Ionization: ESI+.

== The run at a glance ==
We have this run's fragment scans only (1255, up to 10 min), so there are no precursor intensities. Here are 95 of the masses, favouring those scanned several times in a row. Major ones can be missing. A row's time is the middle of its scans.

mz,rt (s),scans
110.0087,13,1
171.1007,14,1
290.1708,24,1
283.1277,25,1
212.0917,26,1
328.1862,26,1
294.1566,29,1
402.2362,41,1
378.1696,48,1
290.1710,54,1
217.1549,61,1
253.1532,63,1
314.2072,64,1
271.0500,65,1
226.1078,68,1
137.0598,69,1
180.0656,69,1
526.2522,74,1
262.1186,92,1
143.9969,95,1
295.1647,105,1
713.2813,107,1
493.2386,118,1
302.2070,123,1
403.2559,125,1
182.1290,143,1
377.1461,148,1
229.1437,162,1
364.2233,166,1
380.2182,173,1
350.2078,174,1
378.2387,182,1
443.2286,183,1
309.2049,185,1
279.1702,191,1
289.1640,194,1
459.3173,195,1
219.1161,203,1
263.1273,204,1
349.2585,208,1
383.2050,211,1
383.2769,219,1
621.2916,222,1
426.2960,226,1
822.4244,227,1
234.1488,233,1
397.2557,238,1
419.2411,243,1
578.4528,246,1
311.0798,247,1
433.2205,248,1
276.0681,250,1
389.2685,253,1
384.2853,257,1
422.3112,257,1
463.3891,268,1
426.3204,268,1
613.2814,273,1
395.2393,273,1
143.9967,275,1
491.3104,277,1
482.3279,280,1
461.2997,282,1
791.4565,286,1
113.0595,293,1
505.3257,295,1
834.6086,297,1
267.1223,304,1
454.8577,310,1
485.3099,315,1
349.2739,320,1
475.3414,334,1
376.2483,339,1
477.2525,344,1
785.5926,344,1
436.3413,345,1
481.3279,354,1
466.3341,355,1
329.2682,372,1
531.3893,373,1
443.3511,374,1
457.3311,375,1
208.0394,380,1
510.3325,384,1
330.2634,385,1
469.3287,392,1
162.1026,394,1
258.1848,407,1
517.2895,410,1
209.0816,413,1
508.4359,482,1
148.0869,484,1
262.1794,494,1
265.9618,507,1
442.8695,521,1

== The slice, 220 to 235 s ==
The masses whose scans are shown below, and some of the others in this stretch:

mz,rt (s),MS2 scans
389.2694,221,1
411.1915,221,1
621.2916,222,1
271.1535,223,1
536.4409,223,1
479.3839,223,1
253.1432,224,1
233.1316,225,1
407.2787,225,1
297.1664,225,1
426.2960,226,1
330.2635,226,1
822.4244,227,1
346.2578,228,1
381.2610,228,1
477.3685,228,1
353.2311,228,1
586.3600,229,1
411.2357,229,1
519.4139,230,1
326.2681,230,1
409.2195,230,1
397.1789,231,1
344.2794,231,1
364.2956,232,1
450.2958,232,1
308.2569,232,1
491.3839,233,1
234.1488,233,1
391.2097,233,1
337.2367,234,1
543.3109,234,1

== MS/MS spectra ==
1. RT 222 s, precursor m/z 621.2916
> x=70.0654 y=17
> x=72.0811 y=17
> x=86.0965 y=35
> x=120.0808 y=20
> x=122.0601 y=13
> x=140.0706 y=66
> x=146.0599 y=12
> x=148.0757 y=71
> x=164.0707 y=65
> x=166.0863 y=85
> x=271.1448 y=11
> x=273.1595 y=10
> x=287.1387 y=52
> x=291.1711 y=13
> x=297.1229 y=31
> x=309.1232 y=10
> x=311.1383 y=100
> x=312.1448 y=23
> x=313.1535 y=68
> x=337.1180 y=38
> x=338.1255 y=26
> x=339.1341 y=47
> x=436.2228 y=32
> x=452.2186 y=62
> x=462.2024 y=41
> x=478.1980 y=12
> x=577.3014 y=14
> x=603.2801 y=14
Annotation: Assigned product ions: 313.1535 C18H21N2O3+, 311.1383 C18H19N2O3+, 166.0863 C9H12NO2+, 148.0757 C9H10NO+. Ion C33H41N4O8+, likely [M+H]+ of C33H40N4O8; structure open.

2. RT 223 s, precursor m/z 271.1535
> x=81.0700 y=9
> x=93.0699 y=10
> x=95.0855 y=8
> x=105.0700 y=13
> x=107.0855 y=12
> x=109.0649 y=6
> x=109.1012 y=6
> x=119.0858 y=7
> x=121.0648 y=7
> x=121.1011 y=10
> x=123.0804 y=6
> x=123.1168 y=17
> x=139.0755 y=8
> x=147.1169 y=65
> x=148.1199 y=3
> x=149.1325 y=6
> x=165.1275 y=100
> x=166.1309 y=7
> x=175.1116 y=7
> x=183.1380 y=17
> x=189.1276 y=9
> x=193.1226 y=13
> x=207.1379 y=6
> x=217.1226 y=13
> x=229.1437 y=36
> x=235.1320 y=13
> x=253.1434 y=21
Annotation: Peaks explained: 253.1434 C14H21O4+, 229.1437 C12H21O4+, 165.1275 C11H17O+, 147.1169 C11H15+. The ion is C14H23O5+.

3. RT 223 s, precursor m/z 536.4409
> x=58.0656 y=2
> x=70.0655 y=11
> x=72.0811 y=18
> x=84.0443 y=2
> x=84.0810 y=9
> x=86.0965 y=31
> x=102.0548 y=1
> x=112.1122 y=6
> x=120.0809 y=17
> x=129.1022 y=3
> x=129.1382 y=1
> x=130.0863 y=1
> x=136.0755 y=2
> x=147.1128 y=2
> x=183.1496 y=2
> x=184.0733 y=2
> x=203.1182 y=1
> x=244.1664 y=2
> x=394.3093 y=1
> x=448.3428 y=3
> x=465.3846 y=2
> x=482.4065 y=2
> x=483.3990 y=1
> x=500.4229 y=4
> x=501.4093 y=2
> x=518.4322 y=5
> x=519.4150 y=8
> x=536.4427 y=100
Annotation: Peaks explained: 120.0809 C8H10N+, 86.0965 C5H12N+, 72.0811 C4H10N+. Ion C31H58N3O4+, likely [M+H]+ of C31H57N3O4; structure open.

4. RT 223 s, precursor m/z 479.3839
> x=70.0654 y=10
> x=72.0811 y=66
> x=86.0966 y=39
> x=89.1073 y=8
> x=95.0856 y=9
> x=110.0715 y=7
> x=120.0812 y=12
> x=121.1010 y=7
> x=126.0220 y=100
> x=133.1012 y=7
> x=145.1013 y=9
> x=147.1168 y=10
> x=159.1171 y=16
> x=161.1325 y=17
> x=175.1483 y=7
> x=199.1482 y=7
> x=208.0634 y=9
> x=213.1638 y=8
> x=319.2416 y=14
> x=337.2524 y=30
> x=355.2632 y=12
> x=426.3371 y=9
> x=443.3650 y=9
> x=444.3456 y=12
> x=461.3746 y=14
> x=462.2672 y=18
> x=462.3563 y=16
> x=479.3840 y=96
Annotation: Fragment formulas: 462.3563 C28H48NO4+, 461.3746 C28H49N2O3+, 161.1325 C12H17+, 159.1171 C12H15+, 86.0966 C5H12N+, 72.0811 C4H10N+. Likely Putrescine-CA, CC(CCC(=O)NCCCCN)C1CCC2C3C(O)CC4CC(O)CCC4(C)C3CC(O)C12C or a close isomer (C28H50N2O4, [M+H]+). Class: Steroids and steroid derivatives.
Chance of each structure for C28H50N2O4 [M+H]+: Putrescine-CA, CC(CCC(=O)NCCCCN)C1CCC2C3C(O)CC4CC(O)CCC4(C)C3CC(O)C12C 0.15; CC(CCC(=O)NCCCCN)C1CCC2C3C(O)C(O)C4CC(O)CCC4(C)C3CCC12C (in silico) 0.07; other 0.78

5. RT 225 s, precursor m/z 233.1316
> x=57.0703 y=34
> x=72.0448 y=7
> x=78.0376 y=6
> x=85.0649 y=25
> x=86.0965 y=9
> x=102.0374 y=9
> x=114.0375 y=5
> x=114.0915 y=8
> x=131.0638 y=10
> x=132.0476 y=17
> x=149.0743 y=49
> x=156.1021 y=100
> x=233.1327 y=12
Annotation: Assigned ions: 156.1021 C8H14NO2+, 149.0743 C5H13N2OS+. Ion C10H21N2O2S+, likely [M+H]+ of C10H20N2O2S; structure open.
Chance of each structure for C10H20N2O2S [M+H]+: CCC(C)C(=O)NCCC(=O)NCCS (in silico) 0.15; other 0.85

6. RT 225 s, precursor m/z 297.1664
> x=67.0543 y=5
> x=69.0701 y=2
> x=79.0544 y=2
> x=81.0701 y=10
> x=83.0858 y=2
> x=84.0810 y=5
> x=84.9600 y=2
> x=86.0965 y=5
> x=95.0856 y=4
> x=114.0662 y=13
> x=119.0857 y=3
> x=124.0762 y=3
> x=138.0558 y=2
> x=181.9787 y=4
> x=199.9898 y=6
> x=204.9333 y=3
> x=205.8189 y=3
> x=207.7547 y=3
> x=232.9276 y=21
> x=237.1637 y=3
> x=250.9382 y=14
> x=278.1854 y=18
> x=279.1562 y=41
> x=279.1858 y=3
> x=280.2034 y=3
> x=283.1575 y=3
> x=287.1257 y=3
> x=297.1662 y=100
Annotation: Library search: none. Formula: undetermined. Precursor loses H2O to 279.1562. Low-mass fragments fit 114.0662 C4H8N3O+, 86.0965 C5H12N+, 84.0810 C5H10N+, 81.0701 C6H9+, 67.0543 C5H7+.

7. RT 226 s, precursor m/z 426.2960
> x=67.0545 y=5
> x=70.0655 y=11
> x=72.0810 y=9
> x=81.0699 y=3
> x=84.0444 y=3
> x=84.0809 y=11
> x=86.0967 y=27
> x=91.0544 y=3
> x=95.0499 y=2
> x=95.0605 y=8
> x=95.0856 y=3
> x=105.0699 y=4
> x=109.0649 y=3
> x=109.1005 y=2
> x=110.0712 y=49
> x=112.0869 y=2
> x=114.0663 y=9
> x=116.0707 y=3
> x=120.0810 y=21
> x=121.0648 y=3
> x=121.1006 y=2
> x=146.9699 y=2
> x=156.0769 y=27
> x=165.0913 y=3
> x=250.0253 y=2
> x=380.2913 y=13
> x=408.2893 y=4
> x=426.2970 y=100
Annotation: Ion C22H40N3O5+, likely [M+H]+ of C22H39N3O5; structure open. A better scan would help confirm this.
Chance of each structure for C22H39N3O5 [M+H]+: O=C(CCCCCCCCC(O)CCCCCCO)NC(Cc1cnc[nH]1)C(=O)O (in silico) 0.09; O=C(CC(O)CCCCCCCCCCCCCO)NC(Cc1c[nH]cn1)C(=O)O (in silico) 0.05; other 0.86

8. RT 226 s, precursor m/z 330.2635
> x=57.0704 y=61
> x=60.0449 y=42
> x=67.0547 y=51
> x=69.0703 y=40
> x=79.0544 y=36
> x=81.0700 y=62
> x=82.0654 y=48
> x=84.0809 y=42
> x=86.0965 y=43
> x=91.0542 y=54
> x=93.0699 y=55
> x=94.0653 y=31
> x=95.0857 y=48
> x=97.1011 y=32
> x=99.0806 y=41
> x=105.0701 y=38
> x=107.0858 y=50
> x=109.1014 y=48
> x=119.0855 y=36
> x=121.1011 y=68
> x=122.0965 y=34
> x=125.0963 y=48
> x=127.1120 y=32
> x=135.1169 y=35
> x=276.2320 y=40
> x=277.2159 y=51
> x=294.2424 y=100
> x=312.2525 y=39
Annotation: Assigned ions: 294.2424 C18H32NO2+, 121.1011 C9H13+, 81.0700 C6H9+. Ion C18H36NO4+, likely [M+H]+ of C18H35NO4; structure open.

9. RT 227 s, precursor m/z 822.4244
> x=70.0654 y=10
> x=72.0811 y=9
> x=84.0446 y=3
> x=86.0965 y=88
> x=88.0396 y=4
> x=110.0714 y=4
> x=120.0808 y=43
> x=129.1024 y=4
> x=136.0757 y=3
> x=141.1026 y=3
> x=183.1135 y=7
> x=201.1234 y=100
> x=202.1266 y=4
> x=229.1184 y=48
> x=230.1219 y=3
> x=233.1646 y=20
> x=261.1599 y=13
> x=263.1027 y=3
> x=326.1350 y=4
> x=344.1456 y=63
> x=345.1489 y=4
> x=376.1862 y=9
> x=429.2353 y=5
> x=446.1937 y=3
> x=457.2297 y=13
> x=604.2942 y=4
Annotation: Assigned ions: 261.1599 C15H21N2O2+, 233.1646 C14H21N2O+, 229.1184 C10H17N2O4+, 201.1234 C9H17N2O3+, 120.0808 C8H10N+, 86.0965 C5H12N+. Ion C38H60N7O13+, likely [M+H]+ of C38H59N7O13; structure open. Class: Polypeptides.

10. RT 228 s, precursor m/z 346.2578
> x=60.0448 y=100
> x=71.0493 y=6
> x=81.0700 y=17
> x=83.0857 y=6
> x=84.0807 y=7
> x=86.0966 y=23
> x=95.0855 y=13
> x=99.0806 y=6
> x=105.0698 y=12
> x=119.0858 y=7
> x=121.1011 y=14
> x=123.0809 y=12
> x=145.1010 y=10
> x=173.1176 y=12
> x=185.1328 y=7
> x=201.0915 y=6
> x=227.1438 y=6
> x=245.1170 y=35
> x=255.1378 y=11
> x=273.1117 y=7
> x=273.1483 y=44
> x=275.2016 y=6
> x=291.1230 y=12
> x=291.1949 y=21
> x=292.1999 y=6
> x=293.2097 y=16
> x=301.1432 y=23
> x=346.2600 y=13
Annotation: Tentative composition C18H36NO5+. A better scan would help confirm this.

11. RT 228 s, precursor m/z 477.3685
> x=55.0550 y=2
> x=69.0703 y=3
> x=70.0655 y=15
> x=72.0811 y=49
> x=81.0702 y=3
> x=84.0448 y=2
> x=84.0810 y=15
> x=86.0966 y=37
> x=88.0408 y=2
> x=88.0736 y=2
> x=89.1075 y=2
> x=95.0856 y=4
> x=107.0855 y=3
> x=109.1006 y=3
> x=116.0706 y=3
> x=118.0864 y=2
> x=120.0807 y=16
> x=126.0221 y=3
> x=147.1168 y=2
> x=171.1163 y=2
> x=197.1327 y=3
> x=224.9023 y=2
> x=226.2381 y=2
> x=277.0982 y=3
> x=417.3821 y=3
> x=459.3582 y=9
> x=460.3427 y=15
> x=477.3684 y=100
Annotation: Assigned ions: 120.0807 C8H10N+, 86.0966 C5H12N+, 72.0811 C4H10N+. Ion C28H49N2O4+, likely [M+H]+ of C28H48N2O4; structure open.

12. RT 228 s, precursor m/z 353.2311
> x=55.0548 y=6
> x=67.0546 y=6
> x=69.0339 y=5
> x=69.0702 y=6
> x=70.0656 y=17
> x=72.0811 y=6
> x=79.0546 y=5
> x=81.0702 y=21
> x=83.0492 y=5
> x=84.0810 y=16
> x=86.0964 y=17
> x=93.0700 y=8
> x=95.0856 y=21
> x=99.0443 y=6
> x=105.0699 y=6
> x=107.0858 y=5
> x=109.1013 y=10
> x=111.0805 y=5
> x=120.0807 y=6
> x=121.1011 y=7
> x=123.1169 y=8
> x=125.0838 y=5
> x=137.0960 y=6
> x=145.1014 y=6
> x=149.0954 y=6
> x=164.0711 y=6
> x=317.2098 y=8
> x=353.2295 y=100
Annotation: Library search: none. Formula: undetermined. Precursor loses 2 H2O to 317.2098. Low-mass fragments fit 95.0856 C7H11+, 86.0964 C5H12N+, 84.0810 C5H10N+, 81.0702 C6H9+, 70.0656 C4H8N+. Possible markers: 86.0964 (leucine or isoleucine immonium), 84.0810 (lysine or pipecolate immonium), 70.0656 (proline immonium).

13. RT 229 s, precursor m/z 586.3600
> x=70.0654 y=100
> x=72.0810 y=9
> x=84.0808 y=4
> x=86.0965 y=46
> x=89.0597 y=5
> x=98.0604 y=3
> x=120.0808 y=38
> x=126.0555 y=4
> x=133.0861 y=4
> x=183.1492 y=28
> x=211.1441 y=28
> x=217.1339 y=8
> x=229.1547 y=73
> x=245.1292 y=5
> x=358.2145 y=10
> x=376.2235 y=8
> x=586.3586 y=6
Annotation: Assigned ions: 229.1547 C11H21N2O3+, 70.0654 C4H8N+. Ion C31H48N5O6+, likely [M+H]+ of C31H47N5O6; structure open. Class: Polypeptides.

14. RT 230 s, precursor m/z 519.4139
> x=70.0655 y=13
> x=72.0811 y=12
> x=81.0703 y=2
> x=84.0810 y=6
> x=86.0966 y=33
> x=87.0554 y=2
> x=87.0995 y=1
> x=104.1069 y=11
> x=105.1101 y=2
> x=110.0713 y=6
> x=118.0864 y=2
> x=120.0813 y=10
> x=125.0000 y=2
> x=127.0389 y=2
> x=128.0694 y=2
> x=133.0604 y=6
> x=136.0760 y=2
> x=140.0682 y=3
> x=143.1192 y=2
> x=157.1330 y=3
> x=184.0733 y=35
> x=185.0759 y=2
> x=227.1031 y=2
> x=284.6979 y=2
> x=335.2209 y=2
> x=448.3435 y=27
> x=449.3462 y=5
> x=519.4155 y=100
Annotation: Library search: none. Formula: undetermined. Low-mass fragments fit 120.0813 C8H10N+, 104.1069 C5H14NO+, 86.0966 C5H12N+, 72.0811 C4H10N+, 70.0655 C4H8N+. Possible markers: 120.0813 (phenylalanine immonium), 104.1069 (choline), 70.0655 (proline immonium).

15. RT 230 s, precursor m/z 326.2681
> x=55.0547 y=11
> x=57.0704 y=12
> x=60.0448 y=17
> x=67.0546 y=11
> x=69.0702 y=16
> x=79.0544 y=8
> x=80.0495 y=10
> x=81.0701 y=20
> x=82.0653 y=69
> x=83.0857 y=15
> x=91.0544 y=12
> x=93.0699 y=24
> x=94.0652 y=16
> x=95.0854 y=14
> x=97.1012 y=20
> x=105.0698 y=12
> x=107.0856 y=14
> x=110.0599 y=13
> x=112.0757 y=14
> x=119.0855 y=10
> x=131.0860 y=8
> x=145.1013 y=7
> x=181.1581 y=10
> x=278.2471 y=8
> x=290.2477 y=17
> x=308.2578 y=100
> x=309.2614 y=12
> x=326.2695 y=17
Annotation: Fragments: 308.2578 C19H34NO2+, 82.0653 C5H8N+. A weak lead: SPB 19:3;O3, C19H35NO3, [M+H]+.

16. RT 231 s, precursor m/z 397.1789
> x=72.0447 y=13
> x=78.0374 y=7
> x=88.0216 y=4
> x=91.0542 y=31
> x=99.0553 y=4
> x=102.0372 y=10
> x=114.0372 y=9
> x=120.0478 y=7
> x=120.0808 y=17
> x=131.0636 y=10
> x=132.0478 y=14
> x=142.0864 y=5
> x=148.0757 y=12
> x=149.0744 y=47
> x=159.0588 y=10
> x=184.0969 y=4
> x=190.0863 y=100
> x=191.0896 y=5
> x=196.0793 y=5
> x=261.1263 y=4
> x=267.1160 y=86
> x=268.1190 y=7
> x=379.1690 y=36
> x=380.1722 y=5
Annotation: Assigned ions: 267.1160 C13H19N2O2S+, 190.0863 C11H12NO2+. Ion C19H29N2O5S+, likely [M+H]+ of C19H28N2O5S; structure open.
Chance of each structure for C19H28N2O5S [M+H]+: CC(C)(CO)C(O)C(=O)NCCC(=O)NCCSC(=O)Cc1ccccc1 (in silico) 0.24; other 0.76

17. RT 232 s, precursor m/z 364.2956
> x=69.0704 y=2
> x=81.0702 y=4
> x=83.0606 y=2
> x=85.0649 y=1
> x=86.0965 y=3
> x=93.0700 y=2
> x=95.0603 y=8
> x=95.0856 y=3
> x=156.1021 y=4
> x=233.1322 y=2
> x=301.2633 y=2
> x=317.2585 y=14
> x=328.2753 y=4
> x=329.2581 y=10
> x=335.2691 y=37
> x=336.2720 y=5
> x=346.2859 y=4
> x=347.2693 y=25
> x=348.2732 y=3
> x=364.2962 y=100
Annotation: Peaks explained: 347.2693 C21H35N2O2+, 335.2691 C20H35N2O2+, 317.2585 C20H33N2O+. The ion is C21H38N3O2+.

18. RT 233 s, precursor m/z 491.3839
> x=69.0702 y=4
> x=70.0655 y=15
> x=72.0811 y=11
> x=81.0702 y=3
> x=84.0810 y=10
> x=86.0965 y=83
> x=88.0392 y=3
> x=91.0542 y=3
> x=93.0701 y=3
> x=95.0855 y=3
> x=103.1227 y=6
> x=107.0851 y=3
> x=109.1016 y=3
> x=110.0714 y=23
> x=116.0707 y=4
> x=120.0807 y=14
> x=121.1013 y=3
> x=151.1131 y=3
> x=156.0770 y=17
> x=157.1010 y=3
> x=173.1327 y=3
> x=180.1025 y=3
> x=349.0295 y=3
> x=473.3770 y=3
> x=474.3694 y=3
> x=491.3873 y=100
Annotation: Ion C29H51N2O4+, likely [M+H]+ of C29H50N2O4; structure open. Class: Steroids and steroid derivatives. A better scan would help confirm this.
Chance of each structure for C29H50N2O4 [M+H]+: CC(CCC(=O)NCCCCCN)C1CCC2C3C(=O)CC4CC(O)CCC4(C)C3CC(O)C12C (in silico) 0.16; other 0.84

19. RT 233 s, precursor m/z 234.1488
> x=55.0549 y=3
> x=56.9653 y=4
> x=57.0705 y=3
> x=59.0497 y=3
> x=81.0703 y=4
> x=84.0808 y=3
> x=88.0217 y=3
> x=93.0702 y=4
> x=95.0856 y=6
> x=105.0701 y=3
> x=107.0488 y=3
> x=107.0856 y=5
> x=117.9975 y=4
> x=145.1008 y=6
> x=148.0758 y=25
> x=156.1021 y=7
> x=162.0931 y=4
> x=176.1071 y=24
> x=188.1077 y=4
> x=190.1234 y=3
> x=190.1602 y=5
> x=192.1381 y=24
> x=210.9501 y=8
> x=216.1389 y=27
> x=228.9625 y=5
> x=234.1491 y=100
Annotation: Fragments: 216.1389 C14H18NO+, 192.1381 C12H18NO+, 148.0758 C9H10NO+. The ion is C14H20NO2+.

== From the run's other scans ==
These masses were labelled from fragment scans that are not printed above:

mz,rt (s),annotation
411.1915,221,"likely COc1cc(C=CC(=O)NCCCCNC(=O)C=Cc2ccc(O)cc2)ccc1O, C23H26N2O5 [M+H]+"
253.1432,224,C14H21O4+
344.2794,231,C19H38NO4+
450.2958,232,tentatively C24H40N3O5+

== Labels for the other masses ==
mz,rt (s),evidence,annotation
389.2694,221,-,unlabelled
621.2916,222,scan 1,probably C33H40N4O8 [M+H]+
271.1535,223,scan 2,C14H23O5+
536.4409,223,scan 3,probably C31H57N3O4 [M+H]+
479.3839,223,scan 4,"likely Putrescine-CA or an isomer, C28H50N2O4 [M+H]+"
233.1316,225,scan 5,probably C10H20N2O2S [M+H]+
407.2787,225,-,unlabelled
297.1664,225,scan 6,unlabelled
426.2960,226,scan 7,probably C22H39N3O5 [M+H]+
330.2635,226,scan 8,probably C18H35NO4 [M+H]+
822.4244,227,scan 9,probably C38H59N7O13 [M+H]+
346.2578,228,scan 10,tentatively C18H36NO5+
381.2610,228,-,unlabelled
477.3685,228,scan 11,probably C28H48N2O4 [M+H]+
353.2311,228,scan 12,unlabelled
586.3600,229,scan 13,probably C31H47N5O6 [M+H]+
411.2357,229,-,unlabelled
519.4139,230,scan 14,unlabelled
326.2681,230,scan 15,"tentatively SPB 19:3;O3, C19H35NO3 [M+H]+"
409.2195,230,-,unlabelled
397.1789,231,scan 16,probably C19H28N2O5S [M+H]+
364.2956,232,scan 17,C21H38N3O2+
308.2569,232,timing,probably [M+H-H2O]+ of the molecule that gives 326.2681 (tentatively SPB 19:3;O3)
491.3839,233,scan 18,probably C29H50N2O4 [M+H]+
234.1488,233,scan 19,C14H20NO2+
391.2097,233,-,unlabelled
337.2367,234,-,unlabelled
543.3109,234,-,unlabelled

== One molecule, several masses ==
- At 230 s, 2 masses probably come from one molecule, tentatively SPB 19:3;O3 (C19H35NO3): 326.2681 [M+H]+ and 308.2569 [M+H-H2O]+.